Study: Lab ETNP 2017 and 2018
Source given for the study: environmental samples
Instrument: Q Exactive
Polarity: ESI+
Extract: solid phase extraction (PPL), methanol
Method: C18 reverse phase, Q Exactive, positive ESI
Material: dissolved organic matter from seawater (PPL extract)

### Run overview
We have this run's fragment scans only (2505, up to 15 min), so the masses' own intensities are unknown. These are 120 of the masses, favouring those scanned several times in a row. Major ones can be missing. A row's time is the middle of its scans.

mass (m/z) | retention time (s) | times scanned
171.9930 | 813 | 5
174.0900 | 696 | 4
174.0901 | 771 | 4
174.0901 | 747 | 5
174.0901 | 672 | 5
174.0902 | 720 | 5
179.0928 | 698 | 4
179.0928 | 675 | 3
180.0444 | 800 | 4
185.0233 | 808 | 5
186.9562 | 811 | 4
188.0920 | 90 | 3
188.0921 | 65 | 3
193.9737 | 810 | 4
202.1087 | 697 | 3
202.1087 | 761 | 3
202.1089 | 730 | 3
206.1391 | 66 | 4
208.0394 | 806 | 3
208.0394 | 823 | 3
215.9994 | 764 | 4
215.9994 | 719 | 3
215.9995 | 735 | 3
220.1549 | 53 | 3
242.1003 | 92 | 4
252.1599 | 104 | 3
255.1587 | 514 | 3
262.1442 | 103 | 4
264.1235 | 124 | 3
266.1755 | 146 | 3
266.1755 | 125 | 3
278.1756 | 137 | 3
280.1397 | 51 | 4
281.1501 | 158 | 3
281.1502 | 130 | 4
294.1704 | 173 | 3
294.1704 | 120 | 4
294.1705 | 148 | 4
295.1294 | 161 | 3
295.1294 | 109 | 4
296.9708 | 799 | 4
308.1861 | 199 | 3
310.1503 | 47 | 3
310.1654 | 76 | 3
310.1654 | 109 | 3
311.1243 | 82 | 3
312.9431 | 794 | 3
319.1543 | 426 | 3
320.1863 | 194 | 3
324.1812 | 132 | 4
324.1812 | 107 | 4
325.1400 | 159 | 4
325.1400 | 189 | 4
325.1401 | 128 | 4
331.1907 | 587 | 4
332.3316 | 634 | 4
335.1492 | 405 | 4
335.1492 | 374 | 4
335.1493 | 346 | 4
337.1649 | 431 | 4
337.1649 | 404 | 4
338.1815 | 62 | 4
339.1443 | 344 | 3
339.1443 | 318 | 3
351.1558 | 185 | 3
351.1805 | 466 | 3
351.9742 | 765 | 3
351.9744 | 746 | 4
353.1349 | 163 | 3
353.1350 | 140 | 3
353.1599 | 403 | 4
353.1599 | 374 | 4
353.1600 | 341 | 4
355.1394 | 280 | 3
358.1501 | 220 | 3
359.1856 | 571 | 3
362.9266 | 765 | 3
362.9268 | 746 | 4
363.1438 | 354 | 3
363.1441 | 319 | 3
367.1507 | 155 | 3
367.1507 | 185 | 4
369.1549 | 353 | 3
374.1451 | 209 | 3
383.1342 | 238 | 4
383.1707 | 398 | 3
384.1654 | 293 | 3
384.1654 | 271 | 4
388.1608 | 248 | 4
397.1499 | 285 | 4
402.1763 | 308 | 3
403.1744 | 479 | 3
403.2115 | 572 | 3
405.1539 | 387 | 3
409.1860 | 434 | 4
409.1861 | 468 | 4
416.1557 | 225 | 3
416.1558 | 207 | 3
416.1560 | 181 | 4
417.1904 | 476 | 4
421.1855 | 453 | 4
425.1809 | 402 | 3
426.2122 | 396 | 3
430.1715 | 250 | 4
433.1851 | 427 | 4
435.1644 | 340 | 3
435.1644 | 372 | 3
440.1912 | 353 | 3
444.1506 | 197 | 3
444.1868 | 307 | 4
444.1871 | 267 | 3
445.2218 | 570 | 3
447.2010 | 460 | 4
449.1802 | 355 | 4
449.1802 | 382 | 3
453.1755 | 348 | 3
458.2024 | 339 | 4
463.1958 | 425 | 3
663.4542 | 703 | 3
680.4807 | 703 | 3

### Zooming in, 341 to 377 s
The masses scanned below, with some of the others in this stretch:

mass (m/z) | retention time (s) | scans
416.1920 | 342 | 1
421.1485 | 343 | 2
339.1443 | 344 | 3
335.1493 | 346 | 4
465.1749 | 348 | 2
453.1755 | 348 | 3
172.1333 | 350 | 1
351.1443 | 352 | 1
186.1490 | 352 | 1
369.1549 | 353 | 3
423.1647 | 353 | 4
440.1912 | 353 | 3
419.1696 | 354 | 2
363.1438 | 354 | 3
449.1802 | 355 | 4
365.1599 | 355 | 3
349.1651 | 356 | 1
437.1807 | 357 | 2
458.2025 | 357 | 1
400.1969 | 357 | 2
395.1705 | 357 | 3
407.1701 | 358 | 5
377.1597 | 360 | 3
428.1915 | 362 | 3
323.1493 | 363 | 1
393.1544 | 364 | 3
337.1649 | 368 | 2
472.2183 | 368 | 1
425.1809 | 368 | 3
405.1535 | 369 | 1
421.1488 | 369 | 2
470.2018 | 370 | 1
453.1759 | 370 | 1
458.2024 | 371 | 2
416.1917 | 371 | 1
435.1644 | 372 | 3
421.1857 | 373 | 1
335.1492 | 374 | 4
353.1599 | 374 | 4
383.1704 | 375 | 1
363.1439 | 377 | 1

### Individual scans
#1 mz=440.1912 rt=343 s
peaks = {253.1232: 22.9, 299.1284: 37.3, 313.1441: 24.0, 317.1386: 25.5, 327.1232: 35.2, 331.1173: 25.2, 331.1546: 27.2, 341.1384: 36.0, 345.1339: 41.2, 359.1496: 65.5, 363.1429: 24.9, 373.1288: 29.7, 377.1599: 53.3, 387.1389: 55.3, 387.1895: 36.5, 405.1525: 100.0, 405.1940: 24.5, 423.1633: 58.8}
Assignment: The ion is C21H30NO9+.
Peaks:
299.1284 C18H19O4+
313.1441 C19H21O4+
317.1386 C18H21O5+
327.1232 C19H19O5+
331.1173 C18H19O6+
331.1546 C19H23O5+
341.1384 C20H21O5+
345.1339 C19H21O6+
359.1496 C20H23O6+
363.1429 C19H23O7+ loss of C2H7NO2
373.1288 C20H21O7+
377.1599 C20H25O7+ loss of CH5NO2
387.1895 C18H29NO8+•

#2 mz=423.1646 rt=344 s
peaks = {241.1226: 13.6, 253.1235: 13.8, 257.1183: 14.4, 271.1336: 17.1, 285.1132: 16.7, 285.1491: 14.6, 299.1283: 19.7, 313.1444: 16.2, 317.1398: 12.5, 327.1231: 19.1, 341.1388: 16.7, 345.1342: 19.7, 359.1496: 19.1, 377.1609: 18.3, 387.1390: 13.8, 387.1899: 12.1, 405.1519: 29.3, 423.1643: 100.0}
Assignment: Ion C21H27O9+, likely [M+H]+ of C21H26O9; structure open.
Peaks:
241.1226 C16H17O2+
253.1235 C17H17O2+
257.1183 C16H17O3+
271.1336 C17H19O3+
285.1132 C17H17O4+
285.1491 C18H21O3+
299.1283 C18H19O4+
313.1444 C19H21O4+
317.1398 C18H21O5+
327.1231 C19H19O5+
341.1388 C20H21O5+
345.1342 C19H21O6+ loss of C2H6O3
359.1496 C20H23O6+ loss of CH2O2 + H2O
377.1609 C20H25O7+ loss of CH2O2
423.1643 precursor

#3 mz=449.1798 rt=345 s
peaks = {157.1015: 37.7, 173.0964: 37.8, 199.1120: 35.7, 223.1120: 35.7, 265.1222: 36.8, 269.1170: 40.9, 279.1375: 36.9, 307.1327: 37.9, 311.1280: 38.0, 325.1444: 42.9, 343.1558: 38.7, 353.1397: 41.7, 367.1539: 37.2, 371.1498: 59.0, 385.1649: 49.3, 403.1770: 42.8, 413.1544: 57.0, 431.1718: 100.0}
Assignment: Ion C23H29O9+, likely [M+H]+ of C23H28O9; structure open.
Peaks:
157.1015 C12H13+
173.0964 C12H13O+
199.1120 C14H15O+
223.1120 C16H15O+
265.1222 C18H17O2+
269.1170 C17H17O3+
279.1375 C19H19O2+
307.1327 C20H19O3+
311.1280 C19H19O4+
325.1444 C20H21O4+
343.1558 C20H23O5+
353.1397 C21H21O5+
367.1539 C22H23O5+
371.1498 C21H23O6+ loss of C2H6O3
385.1649 C22H25O6+ loss of CH2O2 + H2O
403.1770 C22H27O7+ loss of CH2O2
431.1718 C23H27O8+ loss of H2O

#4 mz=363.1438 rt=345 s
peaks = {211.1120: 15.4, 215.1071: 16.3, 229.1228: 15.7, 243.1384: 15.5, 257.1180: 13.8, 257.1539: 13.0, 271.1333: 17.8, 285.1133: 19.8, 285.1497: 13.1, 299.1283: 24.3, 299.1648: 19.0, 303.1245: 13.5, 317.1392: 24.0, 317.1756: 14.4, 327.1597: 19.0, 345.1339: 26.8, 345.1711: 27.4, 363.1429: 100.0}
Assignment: Ion C19H23O7+, likely [M+H]+ of C19H22O7; structure open.
Peaks:
211.1120 C15H15O+
215.1071 C14H15O2+
229.1228 C15H17O2+
243.1384 C16H19O2+
257.1180 C16H17O3+
257.1539 C17H21O2+
271.1333 C17H19O3+ loss of C2H4O4
285.1133 C17H17O4+ loss of C2H6O3
285.1497 C18H21O3+ loss of CH2O4
299.1283 C18H19O4+ loss of CH2O2 + H2O
317.1392 C18H21O5+ loss of CH2O2
345.1339 C19H21O6+ loss of H2O
363.1429 precursor

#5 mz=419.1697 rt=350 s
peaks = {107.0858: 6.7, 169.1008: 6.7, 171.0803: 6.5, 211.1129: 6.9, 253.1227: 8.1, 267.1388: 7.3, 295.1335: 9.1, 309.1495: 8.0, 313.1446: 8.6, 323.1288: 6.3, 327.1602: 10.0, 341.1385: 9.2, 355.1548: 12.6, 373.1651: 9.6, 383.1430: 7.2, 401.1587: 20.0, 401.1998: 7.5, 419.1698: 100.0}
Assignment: Likely metal adduct ion.

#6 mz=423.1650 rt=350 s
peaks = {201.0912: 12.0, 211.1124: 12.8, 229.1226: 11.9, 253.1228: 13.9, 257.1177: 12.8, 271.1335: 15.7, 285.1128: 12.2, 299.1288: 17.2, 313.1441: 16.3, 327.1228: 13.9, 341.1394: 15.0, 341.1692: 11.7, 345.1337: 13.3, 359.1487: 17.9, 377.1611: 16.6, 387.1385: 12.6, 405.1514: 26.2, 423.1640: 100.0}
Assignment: Ion C21H27O9+, likely [M+H]+ of C21H26O9; structure open. Class: Prenol lipids.
Peaks:
201.0912 C13H13O2+
211.1124 C15H15O+
229.1226 C15H17O2+
253.1228 C17H17O2+
257.1177 C16H17O3+
271.1335 C17H19O3+
285.1128 C17H17O4+
299.1288 C18H19O4+
313.1441 C19H21O4+
327.1228 C19H19O5+
341.1394 C20H21O5+
345.1337 C19H21O6+ loss of C2H6O3
359.1487 C20H23O6+ loss of CH2O2 + H2O
377.1611 C20H25O7+ loss of CH2O2
423.1640 precursor

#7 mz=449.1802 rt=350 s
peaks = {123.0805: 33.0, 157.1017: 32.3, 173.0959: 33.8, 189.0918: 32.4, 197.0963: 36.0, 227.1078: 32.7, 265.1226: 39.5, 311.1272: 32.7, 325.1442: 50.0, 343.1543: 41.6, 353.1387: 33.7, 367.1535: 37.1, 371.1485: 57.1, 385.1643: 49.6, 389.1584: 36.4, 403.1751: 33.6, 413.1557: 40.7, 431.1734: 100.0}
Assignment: Best ion formula, uncertain: C23H29O9+.
Peaks:
123.0805 C8H11O+
157.1017 C12H13+
173.0959 C12H13O+
189.0918 C12H13O2+
197.0963 C14H13O+
227.1078 C15H15O2+
265.1226 C18H17O2+
311.1272 C19H19O4+
325.1442 C20H21O4+
343.1543 C20H23O5+
353.1387 C21H21O5+
367.1535 C22H23O5+
371.1485 C21H23O6+ loss of C2H6O3
385.1643 C22H25O6+ loss of CH2O2 + H2O
389.1584 C21H25O7+ loss of C2H4O2
403.1751 C22H27O7+ loss of CH2O2

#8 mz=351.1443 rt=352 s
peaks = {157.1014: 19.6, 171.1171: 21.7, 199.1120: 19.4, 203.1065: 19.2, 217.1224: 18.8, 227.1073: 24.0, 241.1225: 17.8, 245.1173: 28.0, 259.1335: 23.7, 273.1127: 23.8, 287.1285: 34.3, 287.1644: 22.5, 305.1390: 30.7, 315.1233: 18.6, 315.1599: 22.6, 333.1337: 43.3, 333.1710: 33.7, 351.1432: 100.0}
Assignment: Ion C18H23O7+, likely [M+H]+ of C18H22O7; structure open.
Peaks:
157.1014 C12H13+
171.1171 C13H15+
199.1120 C14H15O+
203.1065 C13H15O2+
217.1224 C14H17O2+
227.1073 C15H15O2+
241.1225 C16H17O2+
245.1173 C15H17O3+
259.1335 C16H19O3+ loss of C2H4O4
273.1127 C16H17O4+ loss of C2H6O3
287.1285 C17H19O4+ loss of CH2O2 + H2O
305.1390 C17H21O5+ loss of CH2O2
315.1233 C18H19O5+ loss of 2 H2O
333.1337 C18H21O6+ loss of H2O
351.1432 precursor

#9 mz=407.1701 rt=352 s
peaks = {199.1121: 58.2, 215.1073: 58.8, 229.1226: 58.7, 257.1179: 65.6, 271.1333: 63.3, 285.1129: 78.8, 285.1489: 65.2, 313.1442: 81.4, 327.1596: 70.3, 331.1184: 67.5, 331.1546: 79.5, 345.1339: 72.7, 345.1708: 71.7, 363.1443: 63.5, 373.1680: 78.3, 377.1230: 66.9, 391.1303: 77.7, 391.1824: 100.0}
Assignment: Ion C21H27O8+, likely [M+H]+ of C21H26O8; structure open.
Peaks:
199.1121 C14H15O+
215.1073 C14H15O2+
229.1226 C15H17O2+
257.1179 C16H17O3+
271.1333 C17H19O3+
285.1129 C17H17O4+
285.1489 C18H21O3+
313.1442 C19H21O4+ loss of C2H6O4
327.1596 C20H23O4+ loss of CH4O4
331.1184 C18H19O6+ loss of C3H8O2
331.1546 C19H23O5+ loss of C2H4O3
345.1339 C19H21O6+ loss of C2H6O2
345.1708 C20H25O5+ loss of CH2O3
363.1443 C19H23O7+ loss of C2H4O
377.1230 C19H21O8+ loss of C2H6

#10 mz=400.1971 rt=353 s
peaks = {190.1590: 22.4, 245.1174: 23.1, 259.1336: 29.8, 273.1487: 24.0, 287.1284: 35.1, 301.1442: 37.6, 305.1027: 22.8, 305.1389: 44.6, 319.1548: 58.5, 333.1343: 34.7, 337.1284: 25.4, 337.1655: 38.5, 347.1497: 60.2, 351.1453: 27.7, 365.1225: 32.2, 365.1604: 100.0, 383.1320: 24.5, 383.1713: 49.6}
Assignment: The ion is C19H30NO8+.
Peaks:
190.1590 C13H20N+
259.1336 C16H19O3+
273.1487 C17H21O3+
287.1284 C17H19O4+
301.1442 C18H21O4+
305.1027 C16H17O6+
305.1389 C17H21O5+
319.1548 C18H23O5+
333.1343 C18H21O6+
337.1284 C17H21O7+
337.1655 C18H25O6+ loss of CH5NO2
347.1497 C19H23O6+ loss of 2 H2O + NH3
351.1453 C18H23O7+
365.1604 C19H25O7+ loss of H2O + NH3
383.1713 C19H27O8+ loss of NH3

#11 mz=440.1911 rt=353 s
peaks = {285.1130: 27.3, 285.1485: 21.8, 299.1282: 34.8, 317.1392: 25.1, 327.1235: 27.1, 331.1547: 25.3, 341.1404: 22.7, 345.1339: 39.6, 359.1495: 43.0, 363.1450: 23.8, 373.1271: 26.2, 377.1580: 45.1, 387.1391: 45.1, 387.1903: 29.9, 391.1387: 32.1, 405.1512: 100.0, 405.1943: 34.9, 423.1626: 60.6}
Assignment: The ion is C21H30NO9+.
Peaks:
285.1485 C18H21O3+
299.1282 C18H19O4+
317.1392 C18H21O5+
327.1235 C19H19O5+
331.1547 C19H23O5+
345.1339 C19H21O6+
359.1495 C20H23O6+
363.1450 C19H23O7+ loss of C2H7NO2
373.1271 C20H21O7+
387.1903 C18H29NO8+•
391.1387 C20H23O8+

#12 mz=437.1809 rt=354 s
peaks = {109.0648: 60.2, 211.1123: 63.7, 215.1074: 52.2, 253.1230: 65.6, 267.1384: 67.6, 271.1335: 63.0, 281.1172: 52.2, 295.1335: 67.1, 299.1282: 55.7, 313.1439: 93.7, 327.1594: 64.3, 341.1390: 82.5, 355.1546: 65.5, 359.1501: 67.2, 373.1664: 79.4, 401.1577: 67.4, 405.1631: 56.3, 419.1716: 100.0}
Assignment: Ion C22H29O9+, likely [M+H]+ of C22H28O9; structure open.
Peaks:
109.0648 C7H9O+
211.1123 C15H15O+
215.1074 C14H15O2+
253.1230 C17H17O2+
267.1384 C18H19O2+
271.1335 C17H19O3+
295.1335 C19H19O3+
299.1282 C18H19O4+
313.1439 C19H21O4+
327.1594 C20H23O4+
341.1390 C20H21O5+
355.1546 C21H23O5+
359.1501 C20H23O6+ loss of C2H6O3
373.1664 C21H25O6+ loss of CH2O2 + H2O
419.1716 C22H27O8+ loss of H2O

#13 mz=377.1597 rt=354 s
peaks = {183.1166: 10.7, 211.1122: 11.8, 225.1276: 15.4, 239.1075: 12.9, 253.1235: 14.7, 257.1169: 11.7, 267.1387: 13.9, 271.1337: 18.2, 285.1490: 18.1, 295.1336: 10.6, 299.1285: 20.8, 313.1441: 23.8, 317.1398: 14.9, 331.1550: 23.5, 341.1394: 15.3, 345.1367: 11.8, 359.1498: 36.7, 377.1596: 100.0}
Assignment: The ion is C20H25O7+.
Peaks:
183.1166 C14H15+
211.1122 C15H15O+
225.1276 C16H17O+
239.1075 C16H15O2+
253.1235 C17H17O2+
257.1169 C16H17O3+
267.1387 C18H19O2+
271.1337 C17H19O3+
285.1490 C18H21O3+ loss of C2H4O4
295.1336 C19H19O3+
299.1285 C18H19O4+ loss of C2H6O3
313.1441 C19H21O4+ loss of CH2O2 + H2O
317.1398 C18H21O5+ loss of C2H4O2
331.1550 C19H23O5+ loss of CH2O2
341.1394 C20H21O5+ loss of 2 H2O
359.1498 C20H23O6+ loss of H2O
377.1596 precursor

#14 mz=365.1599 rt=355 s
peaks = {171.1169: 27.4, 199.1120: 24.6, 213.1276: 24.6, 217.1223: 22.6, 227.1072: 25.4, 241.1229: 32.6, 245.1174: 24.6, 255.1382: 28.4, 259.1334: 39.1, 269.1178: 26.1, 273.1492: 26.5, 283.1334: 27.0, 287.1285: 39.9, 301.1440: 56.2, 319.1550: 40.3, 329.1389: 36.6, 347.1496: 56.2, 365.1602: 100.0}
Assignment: The ion is C19H25O7+.
Peaks:
171.1169 C13H15+
199.1120 C14H15O+
213.1276 C15H17O+
217.1223 C14H17O2+
227.1072 C15H15O2+
241.1229 C16H17O2+
245.1174 C15H17O3+
255.1382 C17H19O2+
259.1334 C16H19O3+
269.1178 C17H17O3+
273.1492 C17H21O3+ loss of C2H4O4
283.1334 C18H19O3+
287.1285 C17H19O4+ loss of C2H6O3
301.1440 C18H21O4+ loss of CH2O2 + H2O
319.1550 C18H23O5+ loss of CH2O2
329.1389 C19H21O5+ loss of 2 H2O
347.1496 C19H23O6+ loss of H2O
365.1602 precursor

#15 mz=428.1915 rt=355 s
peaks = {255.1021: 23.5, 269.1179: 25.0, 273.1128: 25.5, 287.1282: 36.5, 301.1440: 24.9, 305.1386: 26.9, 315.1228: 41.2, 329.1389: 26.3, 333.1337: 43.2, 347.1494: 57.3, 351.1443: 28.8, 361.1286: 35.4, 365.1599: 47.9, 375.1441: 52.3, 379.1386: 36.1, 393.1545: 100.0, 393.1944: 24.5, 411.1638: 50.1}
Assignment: Ion C20H30NO9+, likely [M+NH4]+ of C20H26O9; structure open.
Peaks:
269.1179 C17H17O3+
287.1282 C17H19O4+
301.1440 C18H21O4+
305.1386 C17H21O5+
315.1228 C18H19O5+
329.1389 C19H21O5+
333.1337 C18H21O6+
347.1494 C19H23O6+
351.1443 C18H23O7+ loss of C2H7NO2
361.1286 C19H21O7+
365.1599 C19H25O7+ loss of CH5NO2
375.1441 C20H23O7+ loss of 2 H2O + NH3
379.1386 C19H23O8+
393.1545 C20H25O8+ loss of H2O + NH3
411.1638 C20H27O9+ loss of NH3

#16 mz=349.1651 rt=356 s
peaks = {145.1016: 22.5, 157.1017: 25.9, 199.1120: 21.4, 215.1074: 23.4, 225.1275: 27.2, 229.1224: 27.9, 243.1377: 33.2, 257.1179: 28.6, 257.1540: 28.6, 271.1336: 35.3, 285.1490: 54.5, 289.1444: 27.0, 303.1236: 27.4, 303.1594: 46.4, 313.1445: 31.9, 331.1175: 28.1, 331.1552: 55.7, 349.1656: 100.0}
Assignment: The ion is C19H25O6+.
Peaks:
145.1016 C11H13+
157.1017 C12H13+
199.1120 C14H15O+
215.1074 C14H15O2+
225.1275 C16H17O+
229.1224 C15H17O2+
243.1377 C16H19O2+
257.1179 C16H17O3+ loss of C3H8O3
257.1540 C17H21O2+ loss of C2H4O4
271.1336 C17H19O3+ loss of C2H6O3
285.1490 C18H21O3+ loss of CH2O2 + H2O
289.1444 C17H21O4+ loss of C2H4O2
303.1236 C17H19O5+ loss of C2H6O
303.1594 C18H23O4+ loss of CH2O2
313.1445 C19H21O4+ loss of 2 H2O
331.1552 C19H23O5+ loss of H2O
349.1656 precursor

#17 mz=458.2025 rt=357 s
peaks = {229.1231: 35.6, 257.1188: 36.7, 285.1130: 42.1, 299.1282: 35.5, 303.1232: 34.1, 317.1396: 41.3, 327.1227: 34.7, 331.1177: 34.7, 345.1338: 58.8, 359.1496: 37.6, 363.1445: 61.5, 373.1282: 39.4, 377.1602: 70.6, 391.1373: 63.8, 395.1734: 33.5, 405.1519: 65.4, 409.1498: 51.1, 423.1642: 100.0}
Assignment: Ion C21H32NO10+, likely [M+NH4]+ of C21H28O10; structure open.
Peaks:
229.1231 C15H17O2+
299.1282 C18H19O4+
317.1396 C18H21O5+
327.1227 C19H19O5+
331.1177 C18H19O6+
345.1338 C19H21O6+
359.1496 C20H23O6+
363.1445 C19H23O7+
373.1282 C20H21O7+
377.1602 C20H25O7+
409.1498 C20H25O9+
423.1642 C21H27O9+ loss of H2O + NH3

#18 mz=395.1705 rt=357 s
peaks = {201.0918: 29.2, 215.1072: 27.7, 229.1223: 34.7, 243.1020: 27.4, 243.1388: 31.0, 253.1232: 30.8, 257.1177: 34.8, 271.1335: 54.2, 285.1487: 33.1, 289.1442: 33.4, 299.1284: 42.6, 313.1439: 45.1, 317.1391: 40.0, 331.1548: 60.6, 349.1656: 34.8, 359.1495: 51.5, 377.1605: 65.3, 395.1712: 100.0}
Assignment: The ion is C20H27O8+.
Peaks:
201.0918 C13H13O2+
215.1072 C14H15O2+
229.1223 C15H17O2+
243.1020 C15H15O3+
243.1388 C16H19O2+
253.1232 C17H17O2+
257.1177 C16H17O3+
271.1335 C17H19O3+
285.1487 C18H21O3+
289.1442 C17H21O4+
299.1284 C18H19O4+
313.1439 C19H21O4+
317.1391 C18H21O5+ loss of C2H6O3
331.1548 C19H23O5+ loss of CH2O2 + H2O
349.1656 C19H25O6+ loss of CH2O2
359.1495 C20H23O6+ loss of 2 H2O
377.1605 C20H25O7+ loss of H2O
395.1712 precursor

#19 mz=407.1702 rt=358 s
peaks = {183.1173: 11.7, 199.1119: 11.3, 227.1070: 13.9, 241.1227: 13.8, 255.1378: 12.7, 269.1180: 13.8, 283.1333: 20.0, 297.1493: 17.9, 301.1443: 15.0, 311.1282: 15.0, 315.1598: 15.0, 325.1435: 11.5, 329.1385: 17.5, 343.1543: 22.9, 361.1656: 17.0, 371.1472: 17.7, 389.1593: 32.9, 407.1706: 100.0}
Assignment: The ion is C21H27O8+.
Peaks:
183.1173 C14H15+
199.1119 C14H15O+
227.1070 C15H15O2+
241.1227 C16H17O2+
255.1378 C17H19O2+
269.1180 C17H17O3+
283.1333 C18H19O3+
297.1493 C19H21O3+
301.1443 C18H21O4+
311.1282 C19H19O4+
315.1598 C19H23O4+ loss of C2H4O4
325.1435 C20H21O4+
329.1385 C19H21O5+ loss of C2H6O3
343.1543 C20H23O5+ loss of CH2O2 + H2O
361.1656 C20H25O6+ loss of CH2O2
389.1593 C21H25O7+ loss of H2O
407.1706 precursor

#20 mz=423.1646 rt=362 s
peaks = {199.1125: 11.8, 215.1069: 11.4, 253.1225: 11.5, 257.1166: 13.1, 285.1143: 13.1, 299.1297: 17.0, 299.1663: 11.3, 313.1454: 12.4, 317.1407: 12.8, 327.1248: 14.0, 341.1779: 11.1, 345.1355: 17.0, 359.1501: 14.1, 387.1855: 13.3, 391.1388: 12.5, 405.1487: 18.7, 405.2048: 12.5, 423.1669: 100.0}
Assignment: Ion C21H27O9+, likely [M+H]+ of C21H26O9; structure open.

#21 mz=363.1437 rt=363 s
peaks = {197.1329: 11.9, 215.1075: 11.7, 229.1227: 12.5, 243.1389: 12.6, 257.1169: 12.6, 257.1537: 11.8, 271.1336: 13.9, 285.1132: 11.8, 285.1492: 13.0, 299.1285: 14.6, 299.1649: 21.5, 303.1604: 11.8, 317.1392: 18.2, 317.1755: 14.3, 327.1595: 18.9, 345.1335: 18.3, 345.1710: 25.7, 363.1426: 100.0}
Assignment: Ion C19H23O7+, likely [M+H]+ of C19H22O7; structure open.
Peaks:
197.1329 C15H17+
215.1075 C14H15O2+
229.1227 C15H17O2+
243.1389 C16H19O2+
257.1169 C16H17O3+
257.1537 C17H21O2+
271.1336 C17H19O3+ loss of C2H4O4
285.1132 C17H17O4+ loss of C2H6O3
285.1492 C18H21O3+ loss of CH2O4
299.1285 C18H19O4+ loss of CH2O2 + H2O
317.1392 C18H21O5+ loss of CH2O2
345.1335 C19H21O6+ loss of H2O
363.1426 precursor

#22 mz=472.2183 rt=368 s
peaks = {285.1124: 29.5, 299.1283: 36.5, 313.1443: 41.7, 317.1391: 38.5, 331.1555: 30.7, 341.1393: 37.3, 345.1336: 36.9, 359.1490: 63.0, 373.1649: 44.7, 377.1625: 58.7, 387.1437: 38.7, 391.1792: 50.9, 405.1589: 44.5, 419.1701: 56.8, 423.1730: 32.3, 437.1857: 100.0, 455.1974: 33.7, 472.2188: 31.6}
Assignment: Ion C22H34NO10+, likely [M+NH4]+ of C22H30O10; structure open.
Peaks:
313.1443 C19H21O4+
331.1555 C19H23O5+
341.1393 C20H21O5+
345.1336 C19H21O6+
359.1490 C20H23O6+
373.1649 C21H25O6+
387.1437 C21H23O7+
419.1701 C22H27O8+ loss of 2 H2O + NH3
472.2188 precursor

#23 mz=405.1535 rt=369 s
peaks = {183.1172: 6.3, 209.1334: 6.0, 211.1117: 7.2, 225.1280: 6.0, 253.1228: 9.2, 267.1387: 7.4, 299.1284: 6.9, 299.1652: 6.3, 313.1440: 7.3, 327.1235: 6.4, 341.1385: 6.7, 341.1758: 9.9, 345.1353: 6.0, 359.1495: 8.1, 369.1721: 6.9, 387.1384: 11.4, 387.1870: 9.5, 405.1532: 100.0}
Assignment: Probably not a sample metabolite as such: calcium adduct ion, CaC15H29N2O8+.

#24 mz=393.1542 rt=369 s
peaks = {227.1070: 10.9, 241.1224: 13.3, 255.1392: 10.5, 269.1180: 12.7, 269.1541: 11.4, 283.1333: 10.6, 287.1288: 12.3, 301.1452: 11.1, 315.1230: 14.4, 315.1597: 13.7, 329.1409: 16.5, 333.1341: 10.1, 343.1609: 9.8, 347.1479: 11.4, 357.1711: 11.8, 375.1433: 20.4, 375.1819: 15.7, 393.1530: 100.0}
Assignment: Ion C20H25O8+, likely [M+H]+ of C20H24O8; structure open.
Peaks:
227.1070 C15H15O2+
241.1224 C16H17O2+
255.1392 C17H19O2+
269.1180 C17H17O3+
269.1541 C18H21O2+
283.1333 C18H19O3+
287.1288 C17H19O4+
301.1452 C18H21O4+ loss of C2H4O4
315.1230 C18H19O5+ loss of C2H6O3
315.1597 C19H23O4+ loss of CH2O4
333.1341 C18H21O6+ loss of C2H4O2
375.1433 C20H23O7+ loss of H2O
393.1530 precursor

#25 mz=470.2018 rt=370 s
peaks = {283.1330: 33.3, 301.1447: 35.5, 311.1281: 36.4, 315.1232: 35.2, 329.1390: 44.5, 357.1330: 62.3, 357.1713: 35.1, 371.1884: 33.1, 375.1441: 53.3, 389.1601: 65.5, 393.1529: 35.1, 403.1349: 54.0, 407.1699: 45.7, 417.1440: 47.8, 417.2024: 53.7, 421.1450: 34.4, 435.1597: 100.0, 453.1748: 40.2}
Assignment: Ion C22H32NO10+, likely [M+NH4]+ of C22H28O10; structure open.
Peaks:
301.1447 C18H21O4+
311.1281 C19H19O4+
329.1390 C19H21O5+
357.1330 C20H21O6+
357.1713 C21H25O5+
375.1441 C20H23O7+
389.1601 C21H25O7+
407.1699 C21H27O8+ loss of CH5NO2
453.1748 C22H29O10+ loss of NH3

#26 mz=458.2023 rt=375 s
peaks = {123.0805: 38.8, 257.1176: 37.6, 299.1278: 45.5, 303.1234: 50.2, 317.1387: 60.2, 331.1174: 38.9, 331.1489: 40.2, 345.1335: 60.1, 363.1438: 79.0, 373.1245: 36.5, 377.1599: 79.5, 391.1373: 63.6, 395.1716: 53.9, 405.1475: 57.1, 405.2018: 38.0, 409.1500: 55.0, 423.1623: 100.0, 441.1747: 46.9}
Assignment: The ion is C21H32NO10+.
Peaks:
123.0805 C8H11O+
299.1278 C18H19O4+
317.1387 C18H21O5+
331.1174 C18H19O6+
345.1335 C19H21O6+
363.1438 C19H23O7+
377.1599 C20H25O7+
395.1716 C20H27O8+ loss of CH5NO2
409.1500 C20H25O9+
441.1747 C21H29O10+ loss of NH3

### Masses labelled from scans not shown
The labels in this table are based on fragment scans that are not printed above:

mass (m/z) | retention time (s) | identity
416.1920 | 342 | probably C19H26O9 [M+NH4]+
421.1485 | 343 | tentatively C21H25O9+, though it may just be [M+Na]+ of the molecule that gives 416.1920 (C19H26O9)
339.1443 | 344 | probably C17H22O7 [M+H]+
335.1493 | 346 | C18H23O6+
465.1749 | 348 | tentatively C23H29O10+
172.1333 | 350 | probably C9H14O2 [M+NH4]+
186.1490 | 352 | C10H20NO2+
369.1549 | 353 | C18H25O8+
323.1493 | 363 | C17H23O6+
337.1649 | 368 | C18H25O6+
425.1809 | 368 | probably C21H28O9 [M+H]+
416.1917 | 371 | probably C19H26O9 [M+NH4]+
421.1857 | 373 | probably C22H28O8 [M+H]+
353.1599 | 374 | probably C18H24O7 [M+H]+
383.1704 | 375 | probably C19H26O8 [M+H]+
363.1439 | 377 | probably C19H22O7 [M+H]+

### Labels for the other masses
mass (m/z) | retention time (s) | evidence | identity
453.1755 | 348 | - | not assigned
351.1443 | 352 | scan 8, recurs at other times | probably C18H22O7 [M+H]+ (perhaps background, or a peak's tail)
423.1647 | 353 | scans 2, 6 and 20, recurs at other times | probably C21H26O9 [M+H]+ (perhaps background, or a peak's tail)
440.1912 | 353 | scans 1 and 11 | C21H30NO9+
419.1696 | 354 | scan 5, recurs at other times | probably a metal adduct ion (perhaps background, or a peak's tail)
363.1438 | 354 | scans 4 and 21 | probably C19H22O7 [M+H]+
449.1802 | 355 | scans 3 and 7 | probably C23H28O9 [M+H]+
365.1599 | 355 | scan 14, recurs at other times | C19H25O7+ (perhaps background, or a peak's tail)
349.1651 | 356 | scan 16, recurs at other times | C19H25O6+ (perhaps background, or a peak's tail)
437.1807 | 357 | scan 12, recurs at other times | probably C22H28O9 [M+H]+ (perhaps background, or a peak's tail)
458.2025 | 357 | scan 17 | probably C21H28O10 [M+NH4]+
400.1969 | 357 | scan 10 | C19H30NO8+
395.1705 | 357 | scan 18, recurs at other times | C20H27O8+ (perhaps background, or a peak's tail)
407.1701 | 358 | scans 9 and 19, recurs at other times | probably C21H26O8 [M+H]+ (perhaps background, or a peak's tail)
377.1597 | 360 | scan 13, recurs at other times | C20H25O7+ (perhaps background, or a peak's tail)
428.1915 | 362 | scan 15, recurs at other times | probably C20H26O9 [M+NH4]+ (perhaps background, or a peak's tail)
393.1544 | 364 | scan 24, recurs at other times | probably C20H24O8 [M+H]+ (perhaps background, or a peak's tail)
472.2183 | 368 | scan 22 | probably C22H30O10 [M+NH4]+
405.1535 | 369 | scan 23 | probably a calcium adduct ion
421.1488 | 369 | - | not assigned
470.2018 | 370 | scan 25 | probably C22H28O10 [M+NH4]+
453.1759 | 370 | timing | probably [M+H]+ of the molecule that gives 470.2018 (C22H28O10)
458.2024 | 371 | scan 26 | C21H32NO10+
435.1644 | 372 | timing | probably [M+H-H2O]+ of the molecule that gives 470.2018 (C22H28O10)
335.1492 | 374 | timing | probably [M+H-H2O]+ of the molecule that gives 353.1599 (C18H24O7)

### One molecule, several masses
- At 370 s, 3 masses probably come from one molecule, C22H28O10: 470.2018 [M+NH4]+, 453.1759 [M+H]+ and 435.1644 [M+H-H2O]+.
- At 374 s, 2 masses probably come from one molecule, C18H24O7: 353.1599 [M+H]+ and 335.1492 [M+H-H2O]+.